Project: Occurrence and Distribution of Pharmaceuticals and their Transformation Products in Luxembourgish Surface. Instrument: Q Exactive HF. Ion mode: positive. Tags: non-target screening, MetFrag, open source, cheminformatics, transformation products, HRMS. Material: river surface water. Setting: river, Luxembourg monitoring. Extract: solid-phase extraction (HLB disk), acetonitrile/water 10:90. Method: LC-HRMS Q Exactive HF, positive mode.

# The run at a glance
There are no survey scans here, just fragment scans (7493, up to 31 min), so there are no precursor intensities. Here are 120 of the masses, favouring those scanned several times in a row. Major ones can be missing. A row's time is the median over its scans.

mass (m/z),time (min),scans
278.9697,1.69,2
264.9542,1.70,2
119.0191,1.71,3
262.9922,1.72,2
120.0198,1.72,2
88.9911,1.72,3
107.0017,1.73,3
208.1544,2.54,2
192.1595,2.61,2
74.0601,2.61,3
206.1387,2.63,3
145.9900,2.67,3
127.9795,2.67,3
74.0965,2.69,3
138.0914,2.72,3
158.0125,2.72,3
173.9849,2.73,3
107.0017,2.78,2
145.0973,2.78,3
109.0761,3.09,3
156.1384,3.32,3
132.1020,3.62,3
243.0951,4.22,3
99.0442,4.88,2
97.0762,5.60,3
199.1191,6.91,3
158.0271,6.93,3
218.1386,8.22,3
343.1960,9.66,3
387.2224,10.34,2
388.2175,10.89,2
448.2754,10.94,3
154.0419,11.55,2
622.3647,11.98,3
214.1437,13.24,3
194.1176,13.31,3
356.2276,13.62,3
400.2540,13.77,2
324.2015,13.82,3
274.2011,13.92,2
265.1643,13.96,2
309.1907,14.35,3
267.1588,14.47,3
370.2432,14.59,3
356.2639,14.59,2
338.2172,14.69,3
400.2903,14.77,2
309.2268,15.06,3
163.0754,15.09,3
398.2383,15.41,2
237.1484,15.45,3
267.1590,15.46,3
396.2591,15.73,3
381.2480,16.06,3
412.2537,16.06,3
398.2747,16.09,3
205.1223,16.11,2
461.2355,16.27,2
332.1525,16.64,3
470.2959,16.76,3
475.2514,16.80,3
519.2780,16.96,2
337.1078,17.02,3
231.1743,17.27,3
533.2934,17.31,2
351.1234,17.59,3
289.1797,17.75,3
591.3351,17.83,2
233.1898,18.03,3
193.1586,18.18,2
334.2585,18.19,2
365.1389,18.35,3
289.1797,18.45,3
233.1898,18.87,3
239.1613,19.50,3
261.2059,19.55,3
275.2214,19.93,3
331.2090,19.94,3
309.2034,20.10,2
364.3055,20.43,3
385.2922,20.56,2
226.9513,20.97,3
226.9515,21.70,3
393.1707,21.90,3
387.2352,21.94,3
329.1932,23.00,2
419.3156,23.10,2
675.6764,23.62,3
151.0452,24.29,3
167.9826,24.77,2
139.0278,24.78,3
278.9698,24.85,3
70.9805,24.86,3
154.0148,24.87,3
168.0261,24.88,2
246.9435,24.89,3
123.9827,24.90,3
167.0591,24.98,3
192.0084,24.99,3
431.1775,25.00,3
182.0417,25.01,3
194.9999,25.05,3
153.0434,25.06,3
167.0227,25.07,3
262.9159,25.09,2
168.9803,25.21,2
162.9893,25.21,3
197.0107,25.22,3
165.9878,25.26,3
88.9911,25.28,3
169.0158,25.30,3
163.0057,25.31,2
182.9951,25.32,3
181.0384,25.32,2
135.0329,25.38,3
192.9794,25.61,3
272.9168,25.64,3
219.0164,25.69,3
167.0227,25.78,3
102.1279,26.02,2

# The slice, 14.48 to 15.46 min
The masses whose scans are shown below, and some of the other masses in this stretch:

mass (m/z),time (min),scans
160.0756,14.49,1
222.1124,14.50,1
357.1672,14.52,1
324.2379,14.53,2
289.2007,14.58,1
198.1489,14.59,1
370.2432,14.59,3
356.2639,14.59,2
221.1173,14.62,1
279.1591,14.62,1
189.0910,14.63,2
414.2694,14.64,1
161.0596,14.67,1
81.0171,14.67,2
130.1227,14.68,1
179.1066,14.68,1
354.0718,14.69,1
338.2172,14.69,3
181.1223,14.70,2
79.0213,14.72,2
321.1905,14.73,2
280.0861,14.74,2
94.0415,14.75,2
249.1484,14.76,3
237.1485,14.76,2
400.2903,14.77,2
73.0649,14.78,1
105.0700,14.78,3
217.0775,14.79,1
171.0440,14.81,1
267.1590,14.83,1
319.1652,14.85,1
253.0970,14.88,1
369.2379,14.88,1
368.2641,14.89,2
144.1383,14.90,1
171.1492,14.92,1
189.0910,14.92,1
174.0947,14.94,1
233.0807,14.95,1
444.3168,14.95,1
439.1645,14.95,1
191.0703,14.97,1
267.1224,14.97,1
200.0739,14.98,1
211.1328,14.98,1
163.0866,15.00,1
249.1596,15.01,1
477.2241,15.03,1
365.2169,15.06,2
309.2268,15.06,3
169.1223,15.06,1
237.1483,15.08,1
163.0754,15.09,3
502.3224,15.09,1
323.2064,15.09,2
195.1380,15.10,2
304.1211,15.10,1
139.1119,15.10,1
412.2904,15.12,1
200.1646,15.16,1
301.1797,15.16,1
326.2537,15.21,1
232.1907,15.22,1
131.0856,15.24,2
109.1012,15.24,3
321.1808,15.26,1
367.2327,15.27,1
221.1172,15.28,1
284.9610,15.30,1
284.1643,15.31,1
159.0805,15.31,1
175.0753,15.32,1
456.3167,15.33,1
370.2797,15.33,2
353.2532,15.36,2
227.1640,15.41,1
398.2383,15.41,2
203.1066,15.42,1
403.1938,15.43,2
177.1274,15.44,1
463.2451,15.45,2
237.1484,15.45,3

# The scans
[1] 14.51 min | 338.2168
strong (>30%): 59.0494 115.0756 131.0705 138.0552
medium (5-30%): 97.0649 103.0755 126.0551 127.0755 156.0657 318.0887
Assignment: Best ion formula, uncertain: C15H32NO7+. This scan alone may not settle the call.
Fragment ions: 59.0494 = C3H7O+; 97.0649 = C6H9O+; 103.0755 = C5H11O2+; 115.0756 = C6H11O2+; 127.0755 = C7H11O2+; 131.0705 = C6H11O3+; 156.0657 = C7H10NO3+

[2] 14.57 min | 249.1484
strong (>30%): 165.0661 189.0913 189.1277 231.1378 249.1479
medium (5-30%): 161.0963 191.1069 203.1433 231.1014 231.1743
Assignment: Likely formula C15H20O3 ([M+H]+, ion C15H21O3+).
Fragment ions: 161.0963 = C11H13O+; 189.0913 = C12H13O2+; 189.1277 = C13H17O+; 191.1069 = C12H15O2+; 203.1433 = C14H19O+; 231.1378 = C15H19O2+; 249.1479 = C15H21O3+ precursor

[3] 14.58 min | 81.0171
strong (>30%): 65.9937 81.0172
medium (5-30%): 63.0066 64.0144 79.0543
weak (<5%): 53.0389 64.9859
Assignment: Mass differences fit H2O to 63.0066. Formula: undetermined. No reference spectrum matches.

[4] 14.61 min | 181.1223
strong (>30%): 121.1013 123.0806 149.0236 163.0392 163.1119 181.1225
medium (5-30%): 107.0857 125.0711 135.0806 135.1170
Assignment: Ion formula C11H17O2+; adduct and structure open.
Fragment ions: 107.0857 = C8H11+; 121.1013 = C9H13+; 123.0806 = C8H11O+; 135.0806 = C9H11O+; 135.1170 = C10H15+; 163.1119 = C11H15O+; 181.1225 = C11H17O2+ precursor

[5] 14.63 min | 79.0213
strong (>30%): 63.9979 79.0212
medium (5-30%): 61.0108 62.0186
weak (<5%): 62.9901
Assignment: Dimethyl sulfoxide, C[S+](C)[O-]; C2H6OS, [M+H]+. No standard was run.
Fragment ions: 61.0108 = C2H5S+; 79.0212 = C2H7OS+ precursor
Structure candidates for C2H6OS [M+H]+, most likely first: Dimethyl sulfoxide, C[S+](C)[O-]: 0.90; none of these: 0.10

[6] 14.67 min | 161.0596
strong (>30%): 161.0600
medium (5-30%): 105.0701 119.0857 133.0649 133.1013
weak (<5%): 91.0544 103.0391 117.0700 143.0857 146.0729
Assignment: Ion formula C10H9O2+; adduct and structure open.

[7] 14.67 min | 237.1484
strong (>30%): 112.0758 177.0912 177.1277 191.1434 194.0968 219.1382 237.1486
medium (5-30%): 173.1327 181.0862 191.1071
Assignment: Mass differences fit H2O to 219.1382, CH2O2 to 191.1434, C4H8 to 181.0862, C2H4O2 to 177.1277. Low-mass fragments fit 173.1327 C13H17+. Formula: undetermined. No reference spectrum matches.

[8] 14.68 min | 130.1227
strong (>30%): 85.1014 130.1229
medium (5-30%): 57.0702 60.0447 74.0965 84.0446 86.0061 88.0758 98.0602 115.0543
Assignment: Tentatively Heptanamide, CCCCCCC(N)=O (C7H15NO, [M+H]+).
Fragment ions: 57.0702 = C4H9+; 60.0447 = C2H6NO+; 74.0965 = C4H12N+; 85.1014 = C6H13+; 88.0758 = C4H10NO+; 130.1229 = C7H16NO+ precursor
Structure candidates for C7H15NO [M+H]+, most likely first: Heptanamide, CCCCCCC(N)=O: 0.63; 5-methylhexanamide, CC(C)CCCC(N)=O: 0.03; 3,4-dimethylpentanamide, CC(C)C(C)CC(N)=O: 0.03; none of these: 0.31

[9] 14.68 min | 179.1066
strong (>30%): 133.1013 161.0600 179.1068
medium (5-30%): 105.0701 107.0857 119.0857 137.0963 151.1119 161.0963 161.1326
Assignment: Likely formula C11H14O2 ([M+H]+, ion C11H15O2+).
Fragment ions: 105.0701 = C8H9+; 107.0857 = C8H11+; 119.0857 = C9H11+; 133.1013 = C10H13+; 137.0963 = C9H13O+; 151.1119 = C10H15O+; 161.0963 = C11H13O+; 179.1068 = C11H15O2+ precursor
Structure candidates, most likely first: Loliolide, CC1(C)CC(O)CC2(C)OC(=O)C=C12 as [M+H-H2O]+: 0.19; 4a,7-dimethyl-6,8a-dihydro-5H-chromen-2-one, CC1=CC2OC(=O)C=CC2(C)CC1 as [M+H]+: 0.04; none of these: 0.77

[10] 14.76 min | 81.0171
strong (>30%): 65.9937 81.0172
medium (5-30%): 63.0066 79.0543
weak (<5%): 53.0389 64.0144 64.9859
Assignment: Mass differences fit H2O to 63.0066. Formula: undetermined. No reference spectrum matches.

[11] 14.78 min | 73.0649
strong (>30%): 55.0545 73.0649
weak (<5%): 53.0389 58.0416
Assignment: Likely formula C4H8O ([M+H]+, ion C4H9O+). Class: Organooxygen compounds.
Fragment ions: 55.0545 = C4H7+; 73.0649 = C4H9O+ precursor
Structure candidates for C4H8O [M+H]+, most likely first: Butanone, CCC(C)=O: 0.47; 2-methylpropanal, CC(C)C=O: 0.11; none of these: 0.42

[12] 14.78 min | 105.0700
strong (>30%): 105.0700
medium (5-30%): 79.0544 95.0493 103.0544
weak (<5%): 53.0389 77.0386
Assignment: Ion formula C8H9+; adduct and structure open.

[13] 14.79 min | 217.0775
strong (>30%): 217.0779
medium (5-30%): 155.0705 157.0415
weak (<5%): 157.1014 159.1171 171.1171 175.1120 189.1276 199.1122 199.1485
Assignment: Best ion formula, uncertain: C13H14OP+.

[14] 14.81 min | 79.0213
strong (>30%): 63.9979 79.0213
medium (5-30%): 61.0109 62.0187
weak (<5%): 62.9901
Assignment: Dimethyl sulfoxide, C[S+](C)[O-]; C2H6OS, [M+H]+. No standard was run.
Fragment ions: 61.0109 = C2H5S+; 79.0213 = C2H7OS+ precursor
Structure candidates for C2H6OS [M+H]+, most likely first: Dimethyl sulfoxide, C[S+](C)[O-]: 0.90; none of these: 0.10

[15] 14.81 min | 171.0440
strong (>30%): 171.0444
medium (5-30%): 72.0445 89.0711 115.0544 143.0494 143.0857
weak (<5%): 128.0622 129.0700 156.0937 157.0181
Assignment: Mass differences fit CO to 143.0494. Low-mass fragments fit 115.0544 C9H7+, 89.0711 C3H9N2O+. Formula: undetermined. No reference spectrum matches.

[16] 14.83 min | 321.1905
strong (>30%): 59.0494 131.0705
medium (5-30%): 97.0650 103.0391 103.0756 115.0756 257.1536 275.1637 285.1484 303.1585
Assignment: Best ion formula, uncertain: C15H29O7+. This ion alone may not settle the call.
Fragment ions: 59.0494 = C3H7O+; 97.0650 = C6H9O+; 103.0391 = C4H7O3+; 103.0756 = C5H11O2+; 115.0756 = C6H11O2+; 131.0705 = C6H11O3+

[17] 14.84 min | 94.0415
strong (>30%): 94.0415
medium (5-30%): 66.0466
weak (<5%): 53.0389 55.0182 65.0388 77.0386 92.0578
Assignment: Mass differences fit CO to 66.0466. Low-mass fragments fit 65.0388 C5H5+, 53.0389 C4H5+. Formula: undetermined. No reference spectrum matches.

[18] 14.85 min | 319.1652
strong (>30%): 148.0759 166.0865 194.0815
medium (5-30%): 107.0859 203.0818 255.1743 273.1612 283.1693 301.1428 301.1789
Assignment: Likely formula C17H22N2O4 ([M+H]+, ion C17H23N2O4+).
Fragment ions: 107.0859 = C8H11+; 148.0759 = C9H10NO+; 166.0865 = C9H12NO2+; 194.0815 = C10H12NO3+; 203.0818 = C11H11N2O2+; 273.1612 = C16H21N2O2+

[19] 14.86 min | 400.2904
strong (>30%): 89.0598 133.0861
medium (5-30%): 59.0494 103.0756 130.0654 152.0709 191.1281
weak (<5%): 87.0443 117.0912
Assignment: Likely formula C18H38O8 ([M+NH4]+, ion C18H42NO8+). Class: Organooxygen compounds. This scan alone may not settle the call.
Fragment ions: 59.0494 = C3H7O+; 89.0598 = C4H9O2+; 103.0756 = C5H11O2+; 117.0912 = C6H13O2+; 133.0861 = C6H13O3+; 152.0709 = C8H10NO2+; 191.1281 = C9H19O4+
Structure candidates for C18H38O8 [M+NH4]+, most likely first: CC(O)COC(C)COC(C)COC(C)COCCOCCOCCO (in silico): 0.07; CC(CO)OCC(C)OCC(C)OCC(C)OCCOCCOCCO (in silico): 0.05; none of these: 0.88

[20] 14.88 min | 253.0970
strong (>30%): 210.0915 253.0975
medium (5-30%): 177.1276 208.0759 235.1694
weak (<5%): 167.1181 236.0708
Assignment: Tentatively 2-Hydroxycarbamazepine, NC(=O)N1c2ccccc2C=Cc2cc(O)ccc21 or a related isomer (C15H12N2O2, [M+H]+). Class: Benzazepines.
Fragment ions: 208.0759 = C14H10NO+; 210.0915 = C14H12NO+; 253.0975 = C15H13N2O2+ precursor

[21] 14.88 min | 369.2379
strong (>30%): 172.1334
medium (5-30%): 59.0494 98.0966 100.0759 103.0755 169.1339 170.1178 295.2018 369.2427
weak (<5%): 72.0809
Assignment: C19H32N2O5, [M+H]+: Perindopril or an isomer (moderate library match). CCCC(NC(C)C(=O)N1C(C(=O)O)CC2CCCCC21)C(=O)OCC. Belongs to Carboxylic acids and derivatives.
Fragment ions: 72.0809 = C4H10N+; 98.0966 = C6H12N+; 170.1178 = C9H16NO2+; 172.1334 = C9H18NO2+; 295.2018 = C16H27N2O3+; 369.2427 = C19H33N2O5+ precursor

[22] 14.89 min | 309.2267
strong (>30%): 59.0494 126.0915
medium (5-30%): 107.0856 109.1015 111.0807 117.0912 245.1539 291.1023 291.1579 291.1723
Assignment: Likely formula C15H32O6 ([M+H]+, ion C15H33O6+). Class: Organooxygen compounds.
Fragment ions: 59.0494 = C3H7O+; 107.0856 = C8H11+; 109.1015 = C8H13+; 111.0807 = C7H11O+; 117.0912 = C6H13O2+

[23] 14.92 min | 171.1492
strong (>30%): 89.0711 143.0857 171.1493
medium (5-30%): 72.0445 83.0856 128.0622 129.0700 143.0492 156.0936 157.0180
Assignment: Likely formula C9H18N2O ([M+H]+, ion C9H19N2O+).

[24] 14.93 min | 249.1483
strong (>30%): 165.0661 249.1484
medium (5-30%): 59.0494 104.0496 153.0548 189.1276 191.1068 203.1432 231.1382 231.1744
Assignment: Likely formula C15H20O3 ([M+H]+, ion C15H21O3+).

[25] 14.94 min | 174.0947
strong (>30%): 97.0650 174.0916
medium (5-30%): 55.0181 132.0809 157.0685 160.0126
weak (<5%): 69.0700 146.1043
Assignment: Ion formula C8H16NOS+; adduct and structure open.
Fragment ions: 55.0181 = C3H3O+; 97.0650 = C6H9O+; 157.0685 = C8H13OS+

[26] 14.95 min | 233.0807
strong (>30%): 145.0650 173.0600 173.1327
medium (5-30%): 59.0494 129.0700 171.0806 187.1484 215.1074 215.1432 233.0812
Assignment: Ion formula C13H13O4+; adduct and structure open.
Fragment ions: 59.0494 = C3H7O+; 129.0700 = C10H9+; 145.0650 = C10H9O+; 171.0806 = C12H11O+; 173.0600 = C11H9O2+; 233.0812 = C13H13O4+ precursor

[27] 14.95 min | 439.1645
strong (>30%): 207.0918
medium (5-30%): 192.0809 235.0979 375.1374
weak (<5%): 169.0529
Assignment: Tentatively CC(O)CCc1nc(Cl)c(CO)n1Cc1ccc(-c2ccccc2-c2nn[nH]n2)cc1 or a related isomer (C22H23ClN6O2, [M+H]+).
Fragment ions: 192.0809 = C14H10N+; 207.0918 = C14H11N2+; 235.0979 = C14H11N4+
Structure candidates for C22H23ClN6O2 [M+H]+, most likely first: CC(O)CCc1nc(Cl)c(CO)n1Cc1ccc(-c2ccccc2-c2nn[nH]n2)cc1: 0.27; CCCC(O)c1nc(Cl)c(CO)n1Cc1ccc(-c2ccccc2-c2nn[nH]n2)cc1: 0.06; none of these: 0.67

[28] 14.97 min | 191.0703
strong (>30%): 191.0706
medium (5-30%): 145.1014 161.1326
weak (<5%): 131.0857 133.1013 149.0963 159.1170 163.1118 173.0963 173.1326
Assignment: Best ion formula, uncertain: C11H11O3+.

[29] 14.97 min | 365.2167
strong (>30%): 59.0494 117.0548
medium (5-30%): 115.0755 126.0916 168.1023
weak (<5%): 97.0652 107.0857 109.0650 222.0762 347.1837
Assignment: Best ion formula, uncertain: C17H33O8+. This ion alone may not settle the call.
Fragment ions: 59.0494 = C3H7O+; 97.0652 = C6H9O+; 107.0857 = C8H11+; 109.0650 = C7H9O+; 115.0755 = C6H11O2+; 117.0548 = C5H9O3+

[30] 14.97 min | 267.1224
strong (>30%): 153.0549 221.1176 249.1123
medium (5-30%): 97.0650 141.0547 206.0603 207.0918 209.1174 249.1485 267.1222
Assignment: Ion formula C14H19O5+; adduct and structure open.
Fragment ions: 97.0650 = C6H9O+; 141.0547 = C7H9O3+; 153.0549 = C8H9O3+; 209.1174 = C12H17O3+; 221.1176 = C13H17O3+; 249.1123 = C14H17O4+; 267.1222 = C14H19O5+ precursor

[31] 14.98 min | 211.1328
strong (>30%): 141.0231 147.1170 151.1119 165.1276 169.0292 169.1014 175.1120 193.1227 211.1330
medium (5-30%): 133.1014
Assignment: Mass differences fit H2O to 193.1227, CH2O2 to 165.1276, C2H4O2 to 151.1119, CH2O2 + H2O to 147.1170. Low-mass fragments fit 165.1276 C11H17O+, 151.1119 C10H15O+, 147.1170 C11H15+, 133.1014 C10H13+. Formula: undetermined. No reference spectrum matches.

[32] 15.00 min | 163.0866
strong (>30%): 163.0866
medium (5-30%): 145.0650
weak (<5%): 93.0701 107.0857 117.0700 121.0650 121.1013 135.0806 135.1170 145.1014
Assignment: Likely formula C9H10N2O ([M+H]+, ion C9H11N2O+).

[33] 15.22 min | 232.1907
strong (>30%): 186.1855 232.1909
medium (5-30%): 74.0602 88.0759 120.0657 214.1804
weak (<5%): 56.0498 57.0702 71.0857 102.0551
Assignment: Likely formula C12H25NO3 ([M+H]+, ion C12H26NO3+). Class: Carboxylic acids and derivatives.
Fragment ions: 57.0702 = C4H9+; 71.0857 = C5H11+; 74.0602 = C3H8NO+; 88.0759 = C4H10NO+; 102.0551 = C4H8NO2+; 120.0657 = C4H10NO3+; 186.1855 = C11H24NO+; 214.1804 = C12H24NO2+; 232.1909 = C12H26NO3+ precursor
Structure candidates for C12H25NO3 [M+H]+, most likely first: CCCCCCCCN(CCO)CC(=O)O (in silico): 0.15; none of these: 0.85

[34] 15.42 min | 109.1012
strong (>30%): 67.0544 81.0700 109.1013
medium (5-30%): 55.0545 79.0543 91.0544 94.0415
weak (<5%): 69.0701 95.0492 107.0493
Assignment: Ion formula C8H13+; adduct and structure open.
Fragment ions: 55.0545 = C4H7+; 67.0544 = C5H7+; 79.0543 = C6H7+; 81.0700 = C6H9+; 109.1013 = C8H13+ precursor

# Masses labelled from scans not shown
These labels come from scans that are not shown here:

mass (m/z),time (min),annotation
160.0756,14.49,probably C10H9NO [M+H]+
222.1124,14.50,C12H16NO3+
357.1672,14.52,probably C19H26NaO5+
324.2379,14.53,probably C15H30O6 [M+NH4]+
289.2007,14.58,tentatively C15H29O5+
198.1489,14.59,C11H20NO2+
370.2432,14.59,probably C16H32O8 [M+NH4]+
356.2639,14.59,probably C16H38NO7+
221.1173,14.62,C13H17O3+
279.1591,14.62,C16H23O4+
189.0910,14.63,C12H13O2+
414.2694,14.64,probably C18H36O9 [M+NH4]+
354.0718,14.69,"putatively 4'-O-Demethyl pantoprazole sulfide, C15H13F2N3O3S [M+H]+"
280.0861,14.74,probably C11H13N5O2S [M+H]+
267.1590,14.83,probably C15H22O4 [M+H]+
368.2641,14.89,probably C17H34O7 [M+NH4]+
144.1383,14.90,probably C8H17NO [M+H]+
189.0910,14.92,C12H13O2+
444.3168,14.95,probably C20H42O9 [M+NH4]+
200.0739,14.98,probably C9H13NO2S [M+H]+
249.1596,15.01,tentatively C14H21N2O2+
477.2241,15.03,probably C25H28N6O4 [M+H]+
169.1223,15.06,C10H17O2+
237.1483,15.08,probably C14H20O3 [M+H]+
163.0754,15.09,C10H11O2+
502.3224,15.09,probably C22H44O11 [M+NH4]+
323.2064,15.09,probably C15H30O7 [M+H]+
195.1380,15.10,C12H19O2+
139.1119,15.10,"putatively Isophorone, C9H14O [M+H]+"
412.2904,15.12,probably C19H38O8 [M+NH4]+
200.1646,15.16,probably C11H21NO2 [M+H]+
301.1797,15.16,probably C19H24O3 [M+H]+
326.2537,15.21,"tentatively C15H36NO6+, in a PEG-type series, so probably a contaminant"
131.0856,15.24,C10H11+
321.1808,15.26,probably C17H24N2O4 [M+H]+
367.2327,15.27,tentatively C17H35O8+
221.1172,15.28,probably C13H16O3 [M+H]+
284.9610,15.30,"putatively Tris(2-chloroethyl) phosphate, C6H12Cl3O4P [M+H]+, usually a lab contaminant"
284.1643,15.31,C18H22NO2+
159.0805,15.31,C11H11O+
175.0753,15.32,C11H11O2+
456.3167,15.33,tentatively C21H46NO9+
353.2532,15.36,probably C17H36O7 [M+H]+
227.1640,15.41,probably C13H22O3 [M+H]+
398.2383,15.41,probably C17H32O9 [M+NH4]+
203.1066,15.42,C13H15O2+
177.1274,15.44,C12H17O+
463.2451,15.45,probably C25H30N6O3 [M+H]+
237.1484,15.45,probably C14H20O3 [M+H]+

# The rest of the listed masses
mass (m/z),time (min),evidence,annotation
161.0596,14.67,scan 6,probably C10H9O2+
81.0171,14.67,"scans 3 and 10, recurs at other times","unknown (perhaps background, or a peak's tail)"
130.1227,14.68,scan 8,"tentatively Heptanamide, C7H15NO [M+H]+"
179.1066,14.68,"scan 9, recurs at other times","probably C11H14O2 [M+H]+ (perhaps background, or a peak's tail)"
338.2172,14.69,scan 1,tentatively C15H32NO7+
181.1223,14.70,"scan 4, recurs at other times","C11H17O2+ (perhaps background, or a peak's tail)"
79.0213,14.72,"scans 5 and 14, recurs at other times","Dimethyl sulfoxide, C2H6OS [M+H]+, usually a lab contaminant (perhaps background, or a peak's tail)"
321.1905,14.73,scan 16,tentatively C15H29O7+
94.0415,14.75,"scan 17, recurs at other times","unknown (perhaps background, or a peak's tail)"
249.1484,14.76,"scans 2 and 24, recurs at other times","probably C15H20O3 [M+H]+ (perhaps background, or a peak's tail)"
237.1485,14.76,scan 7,unknown
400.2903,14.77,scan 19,probably C18H38O8 [M+NH4]+
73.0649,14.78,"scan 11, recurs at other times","probably C4H8O [M+H]+ (perhaps background, or a peak's tail)"
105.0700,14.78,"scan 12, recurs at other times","probably C8H9+ (perhaps background, or a peak's tail)"
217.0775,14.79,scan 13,tentatively C13H14OP+
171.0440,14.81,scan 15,unknown
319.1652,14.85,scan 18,probably C17H22N2O4 [M+H]+
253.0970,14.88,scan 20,"tentatively 2-Hydroxycarbamazepine or an isomer, C15H12N2O2 [M+H]+"
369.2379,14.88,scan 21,"tentatively Perindopril or an isomer, C19H32N2O5 [M+H]+"
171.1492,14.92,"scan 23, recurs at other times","probably C9H18N2O [M+H]+ (perhaps background, or a peak's tail)"
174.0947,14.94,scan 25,C8H16NOS+
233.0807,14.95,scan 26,C13H13O4+
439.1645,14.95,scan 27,"tentatively CC(O)CCc1nc(Cl)c(CO)n1Cc1ccc(-c2ccccc2-c2nn[nH]n2)cc1 or an isomer, C22H23ClN6O2 [M+H]+"
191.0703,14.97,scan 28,tentatively C11H11O3+
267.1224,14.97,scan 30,C14H19O5+
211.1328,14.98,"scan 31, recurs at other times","unknown (perhaps background, or a peak's tail)"
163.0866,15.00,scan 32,probably C9H10N2O [M+H]+
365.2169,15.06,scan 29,tentatively C17H33O8+
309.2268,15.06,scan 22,probably C15H32O6 [M+H]+
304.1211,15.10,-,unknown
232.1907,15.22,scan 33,probably C12H25NO3 [M+H]+
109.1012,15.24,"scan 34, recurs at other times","C8H13+ (perhaps background, or a peak's tail)"
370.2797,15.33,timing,probably [M+NH4]+ of the molecule that gives 353.2532 (C17H36O7)
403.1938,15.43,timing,probably [M+Na]+ of the molecule that gives 398.2383 (C17H32O9)

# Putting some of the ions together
- At 15.36 min, 2 masses probably come from one molecule, C17H36O7: 353.2532 [M+H]+ and 370.2797 [M+NH4]+.
- At 15.41 min, 2 masses probably come from one molecule, C17H32O9: 398.2383 [M+NH4]+ and 403.1938 [M+Na]+.